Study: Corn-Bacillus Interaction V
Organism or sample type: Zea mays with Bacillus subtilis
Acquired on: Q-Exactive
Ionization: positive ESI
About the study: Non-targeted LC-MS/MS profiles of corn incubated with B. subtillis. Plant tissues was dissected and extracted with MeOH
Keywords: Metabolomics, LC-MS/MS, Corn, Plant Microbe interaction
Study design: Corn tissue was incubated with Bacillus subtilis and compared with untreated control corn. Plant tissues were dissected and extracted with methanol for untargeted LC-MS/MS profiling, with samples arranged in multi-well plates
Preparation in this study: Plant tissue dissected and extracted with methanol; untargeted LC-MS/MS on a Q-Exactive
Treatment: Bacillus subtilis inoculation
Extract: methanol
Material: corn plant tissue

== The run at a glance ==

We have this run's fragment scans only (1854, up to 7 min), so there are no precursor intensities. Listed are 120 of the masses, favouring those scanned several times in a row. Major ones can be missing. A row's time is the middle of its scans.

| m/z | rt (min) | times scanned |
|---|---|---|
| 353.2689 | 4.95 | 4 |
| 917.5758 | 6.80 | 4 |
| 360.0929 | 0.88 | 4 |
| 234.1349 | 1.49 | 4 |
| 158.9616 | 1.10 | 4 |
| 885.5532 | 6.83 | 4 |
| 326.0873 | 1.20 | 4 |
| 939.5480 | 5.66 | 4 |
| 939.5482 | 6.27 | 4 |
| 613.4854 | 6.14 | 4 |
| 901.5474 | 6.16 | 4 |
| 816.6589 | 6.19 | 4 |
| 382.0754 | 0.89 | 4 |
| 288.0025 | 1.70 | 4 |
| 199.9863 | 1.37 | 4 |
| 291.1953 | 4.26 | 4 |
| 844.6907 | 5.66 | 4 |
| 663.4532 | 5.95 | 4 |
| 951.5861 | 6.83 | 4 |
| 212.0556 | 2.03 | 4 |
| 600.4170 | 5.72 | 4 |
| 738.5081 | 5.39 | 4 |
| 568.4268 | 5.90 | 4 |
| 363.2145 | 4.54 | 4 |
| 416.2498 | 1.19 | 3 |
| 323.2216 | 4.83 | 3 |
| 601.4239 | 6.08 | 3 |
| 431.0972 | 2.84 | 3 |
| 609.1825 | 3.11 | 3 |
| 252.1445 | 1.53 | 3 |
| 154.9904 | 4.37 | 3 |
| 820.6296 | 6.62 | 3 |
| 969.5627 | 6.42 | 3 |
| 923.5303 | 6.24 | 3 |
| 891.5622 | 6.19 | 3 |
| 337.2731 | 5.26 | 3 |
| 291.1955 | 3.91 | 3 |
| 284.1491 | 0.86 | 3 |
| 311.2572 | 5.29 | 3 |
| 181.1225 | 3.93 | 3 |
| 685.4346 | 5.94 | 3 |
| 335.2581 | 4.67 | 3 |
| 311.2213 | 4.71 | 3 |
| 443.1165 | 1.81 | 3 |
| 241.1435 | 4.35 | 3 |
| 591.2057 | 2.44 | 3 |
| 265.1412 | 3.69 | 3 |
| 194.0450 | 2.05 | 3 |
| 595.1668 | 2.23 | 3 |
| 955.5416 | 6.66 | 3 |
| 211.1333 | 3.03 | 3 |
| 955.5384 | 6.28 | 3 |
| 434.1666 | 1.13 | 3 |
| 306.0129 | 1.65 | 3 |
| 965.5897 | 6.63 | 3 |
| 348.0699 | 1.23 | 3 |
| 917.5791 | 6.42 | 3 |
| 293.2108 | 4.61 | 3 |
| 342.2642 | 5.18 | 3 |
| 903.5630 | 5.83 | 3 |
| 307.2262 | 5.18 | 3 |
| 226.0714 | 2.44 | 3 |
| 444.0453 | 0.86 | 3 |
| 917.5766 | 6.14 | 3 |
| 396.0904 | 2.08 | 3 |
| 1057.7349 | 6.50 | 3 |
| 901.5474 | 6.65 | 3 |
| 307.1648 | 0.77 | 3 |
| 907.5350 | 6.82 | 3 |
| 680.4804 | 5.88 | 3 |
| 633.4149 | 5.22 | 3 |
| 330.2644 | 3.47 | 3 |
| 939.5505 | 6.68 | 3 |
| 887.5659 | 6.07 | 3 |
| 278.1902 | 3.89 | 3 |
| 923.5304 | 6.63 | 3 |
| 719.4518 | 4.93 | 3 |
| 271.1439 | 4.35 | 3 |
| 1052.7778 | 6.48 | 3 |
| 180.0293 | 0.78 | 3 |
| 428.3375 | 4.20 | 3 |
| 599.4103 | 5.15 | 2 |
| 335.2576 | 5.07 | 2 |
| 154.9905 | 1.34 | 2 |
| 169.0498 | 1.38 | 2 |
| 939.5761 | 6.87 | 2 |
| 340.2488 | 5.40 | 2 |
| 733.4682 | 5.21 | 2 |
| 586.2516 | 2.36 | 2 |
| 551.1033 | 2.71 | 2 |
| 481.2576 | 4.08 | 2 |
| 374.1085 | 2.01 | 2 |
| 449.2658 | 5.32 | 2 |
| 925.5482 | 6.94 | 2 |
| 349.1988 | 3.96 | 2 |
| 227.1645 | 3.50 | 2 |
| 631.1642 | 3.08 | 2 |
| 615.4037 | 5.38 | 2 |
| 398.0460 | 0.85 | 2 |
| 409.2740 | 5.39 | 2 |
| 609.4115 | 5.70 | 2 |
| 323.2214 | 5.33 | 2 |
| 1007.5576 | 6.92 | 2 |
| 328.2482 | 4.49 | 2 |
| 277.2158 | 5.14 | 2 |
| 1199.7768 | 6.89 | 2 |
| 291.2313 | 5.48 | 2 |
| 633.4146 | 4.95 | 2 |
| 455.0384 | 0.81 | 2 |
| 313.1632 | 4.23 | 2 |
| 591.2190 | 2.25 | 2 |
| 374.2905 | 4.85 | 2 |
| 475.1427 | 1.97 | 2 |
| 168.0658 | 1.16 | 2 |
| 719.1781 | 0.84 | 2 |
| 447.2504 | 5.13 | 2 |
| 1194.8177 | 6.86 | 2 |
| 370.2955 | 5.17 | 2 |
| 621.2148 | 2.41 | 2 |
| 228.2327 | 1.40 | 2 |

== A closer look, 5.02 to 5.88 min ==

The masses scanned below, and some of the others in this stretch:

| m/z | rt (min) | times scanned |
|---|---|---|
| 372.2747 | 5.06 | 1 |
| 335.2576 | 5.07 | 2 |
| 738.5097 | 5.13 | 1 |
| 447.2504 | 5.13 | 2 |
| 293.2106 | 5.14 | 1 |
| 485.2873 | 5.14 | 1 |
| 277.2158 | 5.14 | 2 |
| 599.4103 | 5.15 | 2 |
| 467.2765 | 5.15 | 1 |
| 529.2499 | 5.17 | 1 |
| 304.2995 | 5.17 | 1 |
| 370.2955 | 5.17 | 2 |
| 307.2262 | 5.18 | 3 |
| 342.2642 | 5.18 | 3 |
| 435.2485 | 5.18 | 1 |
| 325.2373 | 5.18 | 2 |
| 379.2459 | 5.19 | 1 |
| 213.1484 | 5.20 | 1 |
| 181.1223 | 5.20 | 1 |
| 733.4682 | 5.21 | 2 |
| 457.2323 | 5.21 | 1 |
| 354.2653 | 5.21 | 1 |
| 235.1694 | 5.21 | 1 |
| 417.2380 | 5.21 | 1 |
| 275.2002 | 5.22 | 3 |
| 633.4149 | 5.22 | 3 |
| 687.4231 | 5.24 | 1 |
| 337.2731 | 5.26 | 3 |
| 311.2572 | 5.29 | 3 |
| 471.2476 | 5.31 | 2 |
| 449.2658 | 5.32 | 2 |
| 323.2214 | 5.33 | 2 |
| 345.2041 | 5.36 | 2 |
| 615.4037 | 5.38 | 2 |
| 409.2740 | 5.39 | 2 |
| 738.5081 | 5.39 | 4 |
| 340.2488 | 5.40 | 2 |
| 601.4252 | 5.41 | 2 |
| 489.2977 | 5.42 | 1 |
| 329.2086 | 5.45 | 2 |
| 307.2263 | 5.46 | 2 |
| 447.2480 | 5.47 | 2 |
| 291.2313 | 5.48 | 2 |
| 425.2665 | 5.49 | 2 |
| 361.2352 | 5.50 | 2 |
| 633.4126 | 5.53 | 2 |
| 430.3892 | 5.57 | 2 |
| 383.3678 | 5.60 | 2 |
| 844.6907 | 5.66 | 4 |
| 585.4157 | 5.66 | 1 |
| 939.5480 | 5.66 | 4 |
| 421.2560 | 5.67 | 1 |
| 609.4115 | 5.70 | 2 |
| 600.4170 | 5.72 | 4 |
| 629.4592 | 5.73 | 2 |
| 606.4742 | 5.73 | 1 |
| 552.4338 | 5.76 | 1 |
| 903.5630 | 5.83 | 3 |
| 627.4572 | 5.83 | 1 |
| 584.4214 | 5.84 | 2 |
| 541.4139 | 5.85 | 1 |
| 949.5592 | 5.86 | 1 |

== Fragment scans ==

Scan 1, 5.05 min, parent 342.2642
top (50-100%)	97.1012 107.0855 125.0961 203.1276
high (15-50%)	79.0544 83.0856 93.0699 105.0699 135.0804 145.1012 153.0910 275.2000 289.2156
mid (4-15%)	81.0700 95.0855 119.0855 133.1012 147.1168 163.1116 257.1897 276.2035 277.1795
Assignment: Ion C19H36NO4+, likely [M+NH4]+ of C19H32O4; structure open. (p = 0.98).
Peaks: 289.2156 = C19H29O2+ loss of 2 H2O + NH3; 275.2000 = C18H27O2+; 257.1897 = C18H25O+; 203.1276 = C10H19O4+; 163.1116 = C11H15O+; 153.0910 = C9H13O2+; 147.1168 = C11H15+; 145.1012 = C11H13+; 135.0804 = C9H11O+; 133.1012 = C10H13+; 125.0961 = C8H13O+; 119.0855 = C9H11+; 107.0855 = C8H11+; 105.0699 = C8H9+; 97.1012 = C7H13+; 95.0855 = C7H11+; 93.0699 = C7H9+; 83.0856 = C6H11+; 81.0700 = C6H9+; 79.0544 = C6H7+

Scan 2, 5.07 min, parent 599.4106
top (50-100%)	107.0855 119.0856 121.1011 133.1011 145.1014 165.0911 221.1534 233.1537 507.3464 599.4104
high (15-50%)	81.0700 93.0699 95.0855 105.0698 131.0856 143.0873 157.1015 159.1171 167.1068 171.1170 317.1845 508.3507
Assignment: Ion formula C40H55O4+; adduct and structure open. (p = 0.99). Class: Prenol lipids.
Peaks: 599.4104 = precursor; 507.3464 = C33H47O4+ loss of C7H8; 233.1537 = C15H21O2+; 221.1534 = C14H21O2+; 171.1170 = C13H15+; 167.1068 = C10H15O2+; 165.0911 = C10H13O2+; 159.1171 = C12H15+; 157.1015 = C12H13+; 145.1014 = C11H13+; 133.1011 = C10H13+; 131.0856 = C10H11+; 121.1011 = C9H13+; 119.0856 = C9H11+; 107.0855 = C8H11+; 105.0698 = C8H9+; 95.0855 = C7H11+; 93.0699 = C7H9+; 81.0700 = C6H9+

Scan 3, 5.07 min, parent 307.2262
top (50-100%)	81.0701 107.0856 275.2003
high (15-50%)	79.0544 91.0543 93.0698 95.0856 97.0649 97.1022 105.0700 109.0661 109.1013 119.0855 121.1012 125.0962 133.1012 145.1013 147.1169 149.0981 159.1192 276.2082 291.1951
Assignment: Appears at about the same time as scan 1, and the two masses fit one molecule, C19H32O4, as [M+NH4]+ there and [M+H-H2O]+ here. So this ion is probably C19H31O3+.
Peaks: 291.1951 = C18H27O3+ loss of CH4; 276.2082 = C18H28O2+•; 275.2003 = C18H27O2+ loss of CH4O; 147.1169 = C11H15+; 145.1013 = C11H13+; 133.1012 = C10H13+; 125.0962 = C8H13O+; 121.1012 = C9H13+; 119.0855 = C9H11+; 109.1013 = C8H13+; 107.0856 = C8H11+; 105.0700 = C8H9+; 97.1022 = C7H13+; 97.0649 = C6H9O+; 95.0856 = C7H11+; 93.0698 = C7H9+; 91.0543 = C7H7+; 81.0701 = C6H9+; 79.0544 = C6H7+

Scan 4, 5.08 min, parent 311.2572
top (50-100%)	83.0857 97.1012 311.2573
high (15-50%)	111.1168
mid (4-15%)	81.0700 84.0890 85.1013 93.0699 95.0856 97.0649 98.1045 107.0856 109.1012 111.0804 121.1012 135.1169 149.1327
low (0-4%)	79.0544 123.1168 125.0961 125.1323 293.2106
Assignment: Ion formula C19H35O3+; adduct and structure open. (p = 1.00). Class: Glycerolipids.
Peaks: 311.2573 = precursor; 149.1327 = C11H17+; 135.1169 = C10H15+; 125.1323 = C9H17+; 125.0961 = C8H13O+; 123.1168 = C9H15+; 121.1012 = C9H13+; 111.1168 = C8H15+; 111.0804 = C7H11O+; 109.1012 = C8H13+; 107.0856 = C8H11+; 97.1012 = C7H13+; 97.0649 = C6H9O+; 95.0856 = C7H11+; 93.0699 = C7H9+; 85.1013 = C6H13+; 83.0857 = C6H11+; 81.0700 = C6H9+; 79.0544 = C6H7+

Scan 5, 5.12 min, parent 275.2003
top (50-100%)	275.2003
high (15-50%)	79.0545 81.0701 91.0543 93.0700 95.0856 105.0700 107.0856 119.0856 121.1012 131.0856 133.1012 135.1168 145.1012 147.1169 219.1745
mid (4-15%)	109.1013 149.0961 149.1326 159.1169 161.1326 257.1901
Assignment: Ion formula C18H27O2+; adduct and structure open. (p = 1.00). Class: Fatty Acyls.
Peaks: 275.2003 = precursor; 257.1901 = C18H25O+ loss of H2O; 219.1745 = C15H23O+ loss of C3H4O; 161.1326 = C12H17+; 159.1169 = C12H15+; 149.1326 = C11H17+; 149.0961 = C10H13O+; 147.1169 = C11H15+; 145.1012 = C11H13+; 135.1168 = C10H15+; 133.1012 = C10H13+; 131.0856 = C10H11+; 121.1012 = C9H13+; 119.0856 = C9H11+; 109.1013 = C8H13+; 107.0856 = C8H11+; 105.0700 = C8H9+; 95.0856 = C7H11+; 93.0700 = C7H9+; 91.0543 = C7H7+; 81.0701 = C6H9+; 79.0545 = C6H7+

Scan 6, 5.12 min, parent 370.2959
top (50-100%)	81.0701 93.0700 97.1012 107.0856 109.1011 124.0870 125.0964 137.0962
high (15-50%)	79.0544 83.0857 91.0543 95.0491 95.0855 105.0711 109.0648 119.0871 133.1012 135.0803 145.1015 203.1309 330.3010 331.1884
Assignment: Ion formula C21H40NO4+; adduct and structure open. (p = 0.93).
Peaks: 203.1309 = C13H17NO+•; 145.1015 = C11H13+; 137.0962 = C9H13O+; 135.0803 = C9H11O+; 133.1012 = C10H13+; 125.0964 = C8H13O+; 109.1011 = C8H13+; 109.0648 = C7H9O+; 107.0856 = C8H11+; 97.1012 = C7H13+; 95.0855 = C7H11+; 95.0491 = C6H7O+; 93.0700 = C7H9+; 91.0543 = C7H7+; 83.0857 = C6H11+; 81.0701 = C6H9+; 79.0544 = C6H7+

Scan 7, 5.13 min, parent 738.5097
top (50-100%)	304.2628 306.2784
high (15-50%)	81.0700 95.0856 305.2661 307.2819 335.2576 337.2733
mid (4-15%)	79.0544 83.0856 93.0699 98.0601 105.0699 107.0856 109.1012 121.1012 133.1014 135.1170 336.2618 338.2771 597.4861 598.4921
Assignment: Ion C41H73NO8P+, likely [M+H]+ of C41H72NO8P; structure open. (p = 0.96). Class: Glycerophospholipids.
Peaks: 337.2733 = C21H37O3+; 335.2576 = C21H35O3+; 306.2784 = C20H36NO+; 304.2628 = C20H34NO+; 135.1170 = C10H15+; 133.1014 = C10H13+; 121.1012 = C9H13+; 109.1012 = C8H13+; 107.0856 = C8H11+; 105.0699 = C8H9+; 98.0601 = C5H8NO+; 95.0856 = C7H11+; 93.0699 = C7H9+; 83.0856 = C6H11+; 81.0700 = C6H9+; 79.0544 = C6H7+

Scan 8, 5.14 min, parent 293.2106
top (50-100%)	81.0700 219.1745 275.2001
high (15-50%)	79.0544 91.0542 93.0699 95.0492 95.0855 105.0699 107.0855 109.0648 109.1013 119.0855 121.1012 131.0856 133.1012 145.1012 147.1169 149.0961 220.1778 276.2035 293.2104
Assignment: Ion formula C18H29O3+; adduct and structure open. (p = 1.00).
Peaks: 293.2104 = precursor; 275.2001 = C18H27O2+ loss of H2O; 219.1745 = C15H23O+ loss of C3H6O2; 149.0961 = C10H13O+; 147.1169 = C11H15+; 145.1012 = C11H13+; 133.1012 = C10H13+; 131.0856 = C10H11+; 121.1012 = C9H13+; 119.0855 = C9H11+; 109.1013 = C8H13+; 109.0648 = C7H9O+; 107.0855 = C8H11+; 105.0699 = C8H9+; 95.0855 = C7H11+; 95.0492 = C6H7O+; 93.0699 = C7H9+; 91.0542 = C7H7+; 81.0700 = C6H9+; 79.0544 = C6H7+

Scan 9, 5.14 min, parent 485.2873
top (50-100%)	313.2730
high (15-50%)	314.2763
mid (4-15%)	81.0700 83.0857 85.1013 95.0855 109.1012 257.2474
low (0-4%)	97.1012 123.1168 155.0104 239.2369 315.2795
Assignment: Tentative: LPG 16:0 (C22H45O9P, [M+H]+). The spectrum gives chain length, not branching or attachment site. Class: lysophosphatidylglycerol.
Peaks: 313.2730 = C19H37O3+; 257.2474 = C16H33O2+; 239.2369 = C16H31O+; 155.0104 = C3H8O5P+; 109.1012 = C8H13+

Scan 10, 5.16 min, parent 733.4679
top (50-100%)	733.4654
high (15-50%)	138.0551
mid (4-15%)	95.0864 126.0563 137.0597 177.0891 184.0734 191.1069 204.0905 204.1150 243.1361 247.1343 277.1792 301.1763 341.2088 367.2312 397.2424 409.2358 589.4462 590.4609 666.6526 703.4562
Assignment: Neutral losses: CH2O to 703.4562. By mass alone: 95.0864 C7H11+. No confident formula. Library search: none.

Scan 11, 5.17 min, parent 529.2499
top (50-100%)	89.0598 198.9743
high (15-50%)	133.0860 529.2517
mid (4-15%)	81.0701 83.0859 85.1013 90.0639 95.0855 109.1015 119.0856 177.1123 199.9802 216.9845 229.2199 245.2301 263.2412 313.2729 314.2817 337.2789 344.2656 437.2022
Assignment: Elutes with scan 9, and together they fit one molecule, C22H45O9P, as [M+H]+ there and [M+2Na-H]+ here. Without that clue: By mass alone: 119.0856 C9H11+, 109.1015 C8H13+, 95.0855 C7H11+, 89.0598 C4H9O2+, 85.1013 C6H13+, 83.0859 C6H11+, 81.0701 C6H9+. Often a marker: 89.0598 (polyethylene glycol unit); isomers are possible. No confident formula. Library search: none.

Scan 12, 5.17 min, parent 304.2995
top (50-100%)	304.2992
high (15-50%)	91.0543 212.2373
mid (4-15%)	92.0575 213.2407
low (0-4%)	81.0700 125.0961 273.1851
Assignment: [M]+ of C21H38N; probably Benzododecinium, CCCCCCCCCCCC[N+](C)(C)Cc1ccccc1 or a near isomer. (p = 0.80). Class: Benzene and substituted derivatives.
Peaks: 304.2992 = precursor; 212.2373 = C14H30N+ loss of C7H8; 91.0543 = C7H7+

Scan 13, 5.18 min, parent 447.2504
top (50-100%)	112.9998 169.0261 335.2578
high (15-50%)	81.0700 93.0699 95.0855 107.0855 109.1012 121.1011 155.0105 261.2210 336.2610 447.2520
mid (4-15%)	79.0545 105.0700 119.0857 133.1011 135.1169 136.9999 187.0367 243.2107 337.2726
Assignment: Ion C22H40O7P+, likely [M+H]+ of C22H39O7P; structure open. (p = 0.98). Class: Glycerophospholipids.
Peaks: 447.2520 = precursor; 337.2726 = C21H37O3+; 335.2578 = C21H35O3+; 261.2210 = C18H29O+; 243.2107 = C18H27+; 187.0367 = C4H12O6P+; 169.0261 = C4H10O5P+; 155.0105 = C3H8O5P+; 136.9999 = C3H6O4P+; 135.1169 = C10H15+; 133.1011 = C10H13+; 121.1011 = C9H13+; 119.0857 = C9H11+; 112.9998 = CH6O4P+; 109.1012 = C8H13+; 107.0855 = C8H11+; 105.0700 = C8H9+; 95.0855 = C7H11+; 93.0699 = C7H9+; 81.0700 = C6H9+; 79.0545 = C6H7+
Candidates for C22H39O7P [M+H]+, with the chance of each: CCC=CCC=CCC=CCCCCCCCC(=O)OCC(O)COP(=O)(O)OC (in silico) 0.11; CCC=CCC=CCC=CCCCCCCCC(=O)OC(CO)COP(=O)(O)OC (in silico) 0.04; none of these 0.85

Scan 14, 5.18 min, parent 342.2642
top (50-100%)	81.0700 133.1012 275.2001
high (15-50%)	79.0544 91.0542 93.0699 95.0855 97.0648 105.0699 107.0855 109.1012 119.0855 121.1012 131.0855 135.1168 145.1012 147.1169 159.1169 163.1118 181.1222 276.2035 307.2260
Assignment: Ion C19H36NO4+, likely [M+NH4]+ of C19H32O4; structure open. (p = 0.99).
Peaks: 307.2260 = C19H31O3+ loss of H2O + NH3; 275.2001 = C18H27O2+; 181.1222 = C11H17O2+; 163.1118 = C11H15O+; 159.1169 = C12H15+; 147.1169 = C11H15+; 145.1012 = C11H13+; 135.1168 = C10H15+; 133.1012 = C10H13+; 131.0855 = C10H11+; 121.1012 = C9H13+; 119.0855 = C9H11+; 109.1012 = C8H13+; 107.0855 = C8H11+; 105.0699 = C8H9+; 97.0648 = C6H9O+; 95.0855 = C7H11+; 93.0699 = C7H9+; 91.0542 = C7H7+; 81.0700 = C6H9+; 79.0544 = C6H7+

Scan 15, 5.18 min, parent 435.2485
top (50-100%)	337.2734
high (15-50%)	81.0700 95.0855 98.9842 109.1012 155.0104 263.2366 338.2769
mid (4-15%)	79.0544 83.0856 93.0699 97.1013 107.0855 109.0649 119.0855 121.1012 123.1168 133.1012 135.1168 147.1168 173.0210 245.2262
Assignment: A weak lead: LPA 18:2, C21H39O7P, [M+H]+. (p = 0.57).
Peaks: 337.2734 = C21H37O3+ loss of H3PO4; 263.2366 = C18H31O+; 245.2262 = C18H29+; 173.0210 = C3H10O6P+; 155.0104 = C3H8O5P+; 147.1168 = C11H15+; 135.1168 = C10H15+; 133.1012 = C10H13+; 123.1168 = C9H15+; 121.1012 = C9H13+; 119.0855 = C9H11+; 109.1012 = C8H13+; 109.0649 = C7H9O+; 107.0855 = C8H11+; 98.9842 = H4O4P+; 97.1013 = C7H13+; 95.0855 = C7H11+; 93.0699 = C7H9+; 83.0856 = C6H11+; 81.0700 = C6H9+; 79.0544 = C6H7+

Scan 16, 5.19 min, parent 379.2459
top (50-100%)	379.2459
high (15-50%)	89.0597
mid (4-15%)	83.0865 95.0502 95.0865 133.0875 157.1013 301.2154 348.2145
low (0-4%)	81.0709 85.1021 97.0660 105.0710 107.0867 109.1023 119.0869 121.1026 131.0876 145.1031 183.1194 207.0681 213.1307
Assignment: Ion C20H36NaO5+, likely [M+Na]+ of C20H36O5; structure open.

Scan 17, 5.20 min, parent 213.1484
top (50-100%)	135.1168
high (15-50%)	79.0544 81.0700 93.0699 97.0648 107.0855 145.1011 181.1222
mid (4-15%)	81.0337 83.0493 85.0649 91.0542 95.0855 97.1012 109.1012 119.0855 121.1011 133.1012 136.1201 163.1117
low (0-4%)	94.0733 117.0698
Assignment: Ion C12H21O3+, likely [M+H]+ of C12H20O3; structure open. (p = 0.82).
Peaks: 181.1222 = C11H17O2+ loss of CH4O; 163.1117 = C11H15O+; 145.1011 = C11H13+; 135.1168 = C10H15+ loss of C2H6O3; 133.1012 = C10H13+; 121.1011 = C9H13+ loss of C3H8O3; 119.0855 = C9H11+; 109.1012 = C8H13+; 107.0855 = C8H11+; 97.1012 = C7H13+; 97.0648 = C6H9O+; 95.0855 = C7H11+; 93.0699 = C7H9+; 91.0542 = C7H7+; 85.0649 = C5H9O+; 83.0493 = C5H7O+; 81.0700 = C6H9+; 81.0337 = C5H5O+; 79.0544 = C6H7+

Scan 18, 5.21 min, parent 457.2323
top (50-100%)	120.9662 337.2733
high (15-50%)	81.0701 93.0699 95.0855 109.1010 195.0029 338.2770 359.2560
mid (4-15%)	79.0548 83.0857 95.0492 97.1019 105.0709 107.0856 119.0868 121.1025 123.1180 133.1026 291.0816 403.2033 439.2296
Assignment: Comes out with scan 15, and together they fit one molecule, C21H39O7P, as [M+H]+ there and [M+Na]+ here. Without that clue: Neutral losses: H3PO4 to 359.2560. By mass alone: 109.1010 C8H13+, 107.0856 C8H11+, 105.0709 C8H9+, 97.1019 C7H13+, 95.0855 C7H11+, 93.0699 C7H9+, 83.0857 C6H11+, 81.0701 C6H9+, 79.0548 C6H7+. No confident formula. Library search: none.

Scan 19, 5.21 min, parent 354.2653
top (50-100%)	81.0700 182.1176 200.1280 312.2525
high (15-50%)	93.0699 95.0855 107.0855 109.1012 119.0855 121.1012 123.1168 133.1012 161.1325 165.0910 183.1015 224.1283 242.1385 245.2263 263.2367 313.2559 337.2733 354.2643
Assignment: Ion formula probably C20H36NO4+. (p = 0.72).
Peaks: 354.2643 = precursor; 312.2525 = C18H34NO3+ loss of C2H2O; 263.2367 = C18H31O+ loss of C2H5NO3; 245.2263 = C18H29+; 242.1385 = C12H20NO4+; 224.1283 = C12H18NO3+; 200.1280 = C10H18NO3+; 183.1015 = C10H15O3+; 182.1176 = C10H16NO2+; 165.0910 = C10H13O2+; 161.1325 = C12H17+; 133.1012 = C10H13+; 123.1168 = C9H15+; 121.1012 = C9H13+; 119.0855 = C9H11+; 109.1012 = C8H13+; 107.0855 = C8H11+; 95.0855 = C7H11+; 93.0699 = C7H9+; 81.0700 = C6H9+

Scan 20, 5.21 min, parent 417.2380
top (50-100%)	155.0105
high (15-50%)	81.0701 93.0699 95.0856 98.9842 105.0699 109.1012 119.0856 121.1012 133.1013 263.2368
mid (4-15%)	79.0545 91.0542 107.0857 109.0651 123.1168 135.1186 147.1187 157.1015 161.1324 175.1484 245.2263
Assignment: Comes out with scan 15, and together they fit one molecule, C21H39O7P, as [M+H]+ there and [M+H-H2O]+ here. The ion is then C21H38O6P+.
Peaks: 263.2368 = C18H31O+; 245.2263 = C18H29+; 175.1484 = C13H19+; 161.1324 = C12H17+; 157.1015 = C12H13+; 155.0105 = C3H8O5P+; 133.1013 = C10H13+; 123.1168 = C9H15+; 121.1012 = C9H13+; 119.0856 = C9H11+; 109.1012 = C8H13+; 109.0651 = C7H9O+; 107.0857 = C8H11+; 105.0699 = C8H9+; 98.9842 = H4O4P+; 95.0856 = C7H11+; 93.0699 = C7H9+; 91.0542 = C7H7+; 81.0701 = C6H9+; 79.0545 = C6H7+
Candidates for C21H37O6P [M+H]+, with the chance of each: CPA(18:2(9Z,12Z)/0:0), CCCCCC=CCC=CCCCCCCCC(=O)OCC1COP(=O)(O)O1 0.43; none of these 0.57

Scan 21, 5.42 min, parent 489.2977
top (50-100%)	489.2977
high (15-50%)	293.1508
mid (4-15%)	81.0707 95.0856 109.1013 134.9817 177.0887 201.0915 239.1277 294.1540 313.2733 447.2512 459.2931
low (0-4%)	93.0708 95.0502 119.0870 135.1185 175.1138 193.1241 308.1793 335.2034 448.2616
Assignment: Ion C25H46O7P+, likely [M+H]+ of C25H45O7P; structure open. (p = 0.75).
Peaks: 489.2977 = precursor; 447.2512 = C22H40O7P+ loss of C3H6; 313.2733 = C19H37O3+; 293.1508 = C13H26O5P+; 239.1277 = C13H19O4+; 201.0915 = C13H13O2+; 109.1013 = C8H13+; 95.0856 = C7H11+; 95.0502 = C6H7O+; 93.0708 = C7H9+; 81.0707 = C6H9+
Candidates for C25H45O7P [M+H]+, with the chance of each: CCCCCC=CCC=CCC=CCCCCCCC(=O)OCC(O)COP(=O)(O)OCC 0.38; none of these 0.62

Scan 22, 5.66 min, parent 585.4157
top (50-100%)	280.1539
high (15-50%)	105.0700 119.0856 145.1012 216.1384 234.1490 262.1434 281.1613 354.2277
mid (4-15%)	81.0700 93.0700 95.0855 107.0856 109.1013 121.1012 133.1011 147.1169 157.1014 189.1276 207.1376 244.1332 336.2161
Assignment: By mass alone: 157.1014 C12H13+, 147.1169 C11H15+, 145.1012 C11H13+, 133.1011 C10H13+, 121.1012 C9H13+, 119.0856 C9H11+, 109.1013 C8H13+, 107.0856 C8H11+, 105.0700 C8H9+, 95.0855 C7H11+, 93.0700 C7H9+, 81.0700 C6H9+. No confident formula. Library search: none.

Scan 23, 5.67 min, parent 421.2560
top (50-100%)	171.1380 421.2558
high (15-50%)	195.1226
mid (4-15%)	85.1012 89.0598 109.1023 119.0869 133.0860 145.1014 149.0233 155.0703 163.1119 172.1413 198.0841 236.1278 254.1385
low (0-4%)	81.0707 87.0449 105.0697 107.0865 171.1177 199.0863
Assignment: Ion C22H38NaO6+, likely [M+Na]+ of C22H38O6; structure open. This ion alone may not settle the call. (p = 0.87).
Peaks: 421.2558 = precursor; 195.1226 = C8H19O5+; 171.1380 = C10H19O2+; 171.1177 = C13H15+; 163.1119 = C11H15O+; 155.0703 = C8H11O3+; 149.0233 = C8H5O3+; 145.1014 = C11H13+; 107.0865 = C8H11+; 105.0697 = C8H9+; 87.0449 = C4H7O2+; 85.1012 = C6H13+; 81.0707 = C6H9+

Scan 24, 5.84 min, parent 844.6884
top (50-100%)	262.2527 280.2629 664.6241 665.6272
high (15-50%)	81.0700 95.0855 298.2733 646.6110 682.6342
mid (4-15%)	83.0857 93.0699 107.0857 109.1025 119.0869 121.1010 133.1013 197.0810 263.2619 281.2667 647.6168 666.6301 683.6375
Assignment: A weak lead: HexCer 42:1;O4, C48H93NO10, [M+H]+. (p = 0.61).
Peaks: 683.6375 = C46H83O3+; 682.6342 = C42H84NO5+; 665.6272 = C46H81O2+; 664.6241 = C42H82NO4+; 647.6168 = C46H79O+; 646.6110 = C42H80NO3+; 298.2733 = C18H36NO2+; 280.2629 = C18H34NO+; 262.2527 = C18H32N+; 197.0810 = C10H13O4+; 133.1013 = C10H13+; 121.1010 = C9H13+; 107.0857 = C8H11+; 95.0855 = C7H11+; 93.0699 = C7H9+; 83.0857 = C6H11+; 81.0700 = C6H9+

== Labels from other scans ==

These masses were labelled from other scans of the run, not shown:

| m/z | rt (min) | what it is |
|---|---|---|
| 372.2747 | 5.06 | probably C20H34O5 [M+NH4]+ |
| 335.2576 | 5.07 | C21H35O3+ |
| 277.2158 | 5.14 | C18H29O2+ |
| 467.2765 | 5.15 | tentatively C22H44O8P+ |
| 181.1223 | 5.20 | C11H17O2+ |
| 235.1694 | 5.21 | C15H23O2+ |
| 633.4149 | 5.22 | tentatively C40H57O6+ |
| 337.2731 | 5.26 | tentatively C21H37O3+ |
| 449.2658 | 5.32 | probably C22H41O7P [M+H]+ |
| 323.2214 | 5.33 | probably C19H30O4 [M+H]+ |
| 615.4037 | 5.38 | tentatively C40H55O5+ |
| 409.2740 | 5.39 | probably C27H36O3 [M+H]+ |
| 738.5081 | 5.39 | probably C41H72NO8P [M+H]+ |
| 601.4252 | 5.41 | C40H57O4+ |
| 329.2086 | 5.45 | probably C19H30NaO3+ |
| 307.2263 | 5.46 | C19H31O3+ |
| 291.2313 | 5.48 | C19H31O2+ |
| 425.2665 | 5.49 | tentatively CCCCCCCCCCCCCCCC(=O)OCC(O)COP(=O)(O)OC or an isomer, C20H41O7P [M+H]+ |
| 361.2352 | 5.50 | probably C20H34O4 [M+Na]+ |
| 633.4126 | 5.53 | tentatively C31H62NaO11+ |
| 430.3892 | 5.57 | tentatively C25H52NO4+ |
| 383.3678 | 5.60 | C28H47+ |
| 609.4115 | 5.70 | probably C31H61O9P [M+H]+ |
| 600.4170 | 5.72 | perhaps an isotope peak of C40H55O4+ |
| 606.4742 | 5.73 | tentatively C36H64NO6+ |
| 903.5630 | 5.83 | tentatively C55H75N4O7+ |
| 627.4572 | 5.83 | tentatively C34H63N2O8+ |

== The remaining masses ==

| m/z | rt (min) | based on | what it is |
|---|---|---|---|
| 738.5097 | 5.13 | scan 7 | probably C41H72NO8P [M+H]+ |
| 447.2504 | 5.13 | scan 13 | probably C22H39O7P [M+H]+ |
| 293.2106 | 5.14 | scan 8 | C18H29O3+ |
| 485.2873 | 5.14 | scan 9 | tentatively LPG 16:0 or an isomer, C22H45O9P [M+H]+ |
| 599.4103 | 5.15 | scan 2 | C40H55O4+ |
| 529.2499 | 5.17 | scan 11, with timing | probably [M+2Na-H]+ of the molecule that gives 485.2873 (tentatively LPG 16:0 or an isomer) |
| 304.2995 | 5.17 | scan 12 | likely Benzododecinium or an isomer, C21H38N [M]+, usually a lab contaminant |
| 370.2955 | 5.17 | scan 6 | C21H40NO4+ |
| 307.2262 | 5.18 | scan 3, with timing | probably [M+H-H2O]+ of the molecule that gives 342.2642 (C19H32O4) |
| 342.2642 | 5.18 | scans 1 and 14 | probably C19H32O4 [M+NH4]+ |
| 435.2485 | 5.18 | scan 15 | tentatively LPA 18:2, C21H39O7P [M+H]+ |
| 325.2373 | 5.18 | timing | probably [M+H]+ of the molecule that gives 342.2642 (C19H32O4) |
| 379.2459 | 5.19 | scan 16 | probably C20H36O5 [M+Na]+ |
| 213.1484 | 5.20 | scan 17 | probably C12H20O3 [M+H]+ |
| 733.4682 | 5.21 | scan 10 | unassigned |
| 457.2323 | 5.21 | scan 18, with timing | probably [M+Na]+ of the molecule that gives 435.2485 (tentatively LPA 18:2) |
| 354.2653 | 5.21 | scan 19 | tentatively C20H36NO4+ |
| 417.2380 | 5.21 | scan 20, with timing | probably [M+H-H2O]+ of the molecule that gives 435.2485 (tentatively LPA 18:2) |
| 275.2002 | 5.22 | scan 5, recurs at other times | C18H27O2+ (perhaps background, or a peak's tail) |
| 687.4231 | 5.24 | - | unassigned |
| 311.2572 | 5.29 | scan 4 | C19H35O3+ |
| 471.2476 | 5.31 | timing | probably [M+Na]+ of the molecule that gives 449.2658 (C22H41O7P) |
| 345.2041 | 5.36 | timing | probably [M+Na]+ of the molecule that gives 323.2214 (C19H30O4) |
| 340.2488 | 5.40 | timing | probably [M+NH4]+ of the molecule that gives 323.2214 (C19H30O4) |
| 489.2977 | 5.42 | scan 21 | probably C25H45O7P [M+H]+ |
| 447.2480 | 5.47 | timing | probably [M+Na]+ of the molecule that gives 425.2665 (tentatively CCCCCCCCCCCCCCCC(=O)OCC(O)COP(=O)(O)OC or an isomer) |
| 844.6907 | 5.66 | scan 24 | tentatively HexCer 42:1;O4, C48H93NO10 [M+H]+ |
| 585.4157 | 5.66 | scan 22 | unassigned |
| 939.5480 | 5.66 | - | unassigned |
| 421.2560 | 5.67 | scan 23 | probably C22H38O6 [M+Na]+ |
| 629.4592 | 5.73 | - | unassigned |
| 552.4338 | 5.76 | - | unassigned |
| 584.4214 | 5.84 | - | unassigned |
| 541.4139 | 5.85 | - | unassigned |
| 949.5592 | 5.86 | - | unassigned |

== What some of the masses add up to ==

- At 5.14 min, 2 masses probably come from one molecule, tentatively LPG 16:0 or an isomer (C22H45O9P): 485.2873 [M+H]+ and 529.2499 [M+2Na-H]+.
- At 5.18 min, 3 masses probably come from one molecule, C19H32O4: 342.2642 [M+NH4]+, 325.2373 [M+H]+ and 307.2262 [M+H-H2O]+.
- At 5.18 min, 3 masses probably come from one molecule, tentatively LPA 18:2 (C21H39O7P): 435.2485 [M+H]+, 457.2323 [M+Na]+ and 417.2380 [M+H-H2O]+.
- At 5.32 min, 2 masses probably come from one molecule, C22H41O7P: 449.2658 [M+H]+ and 471.2476 [M+Na]+.
- At 5.33 min, 3 masses probably come from one molecule, C19H30O4: 323.2214 [M+H]+, 345.2041 [M+Na]+ and 340.2488 [M+NH4]+.
- At 5.49 min, 2 masses probably come from one molecule, tentatively CCCCCCCCCCCCCCCC(=O)OCC(O)COP(=O)(O)OC or an isomer (C20H41O7P): 425.2665 [M+H]+ and 447.2480 [M+Na]+.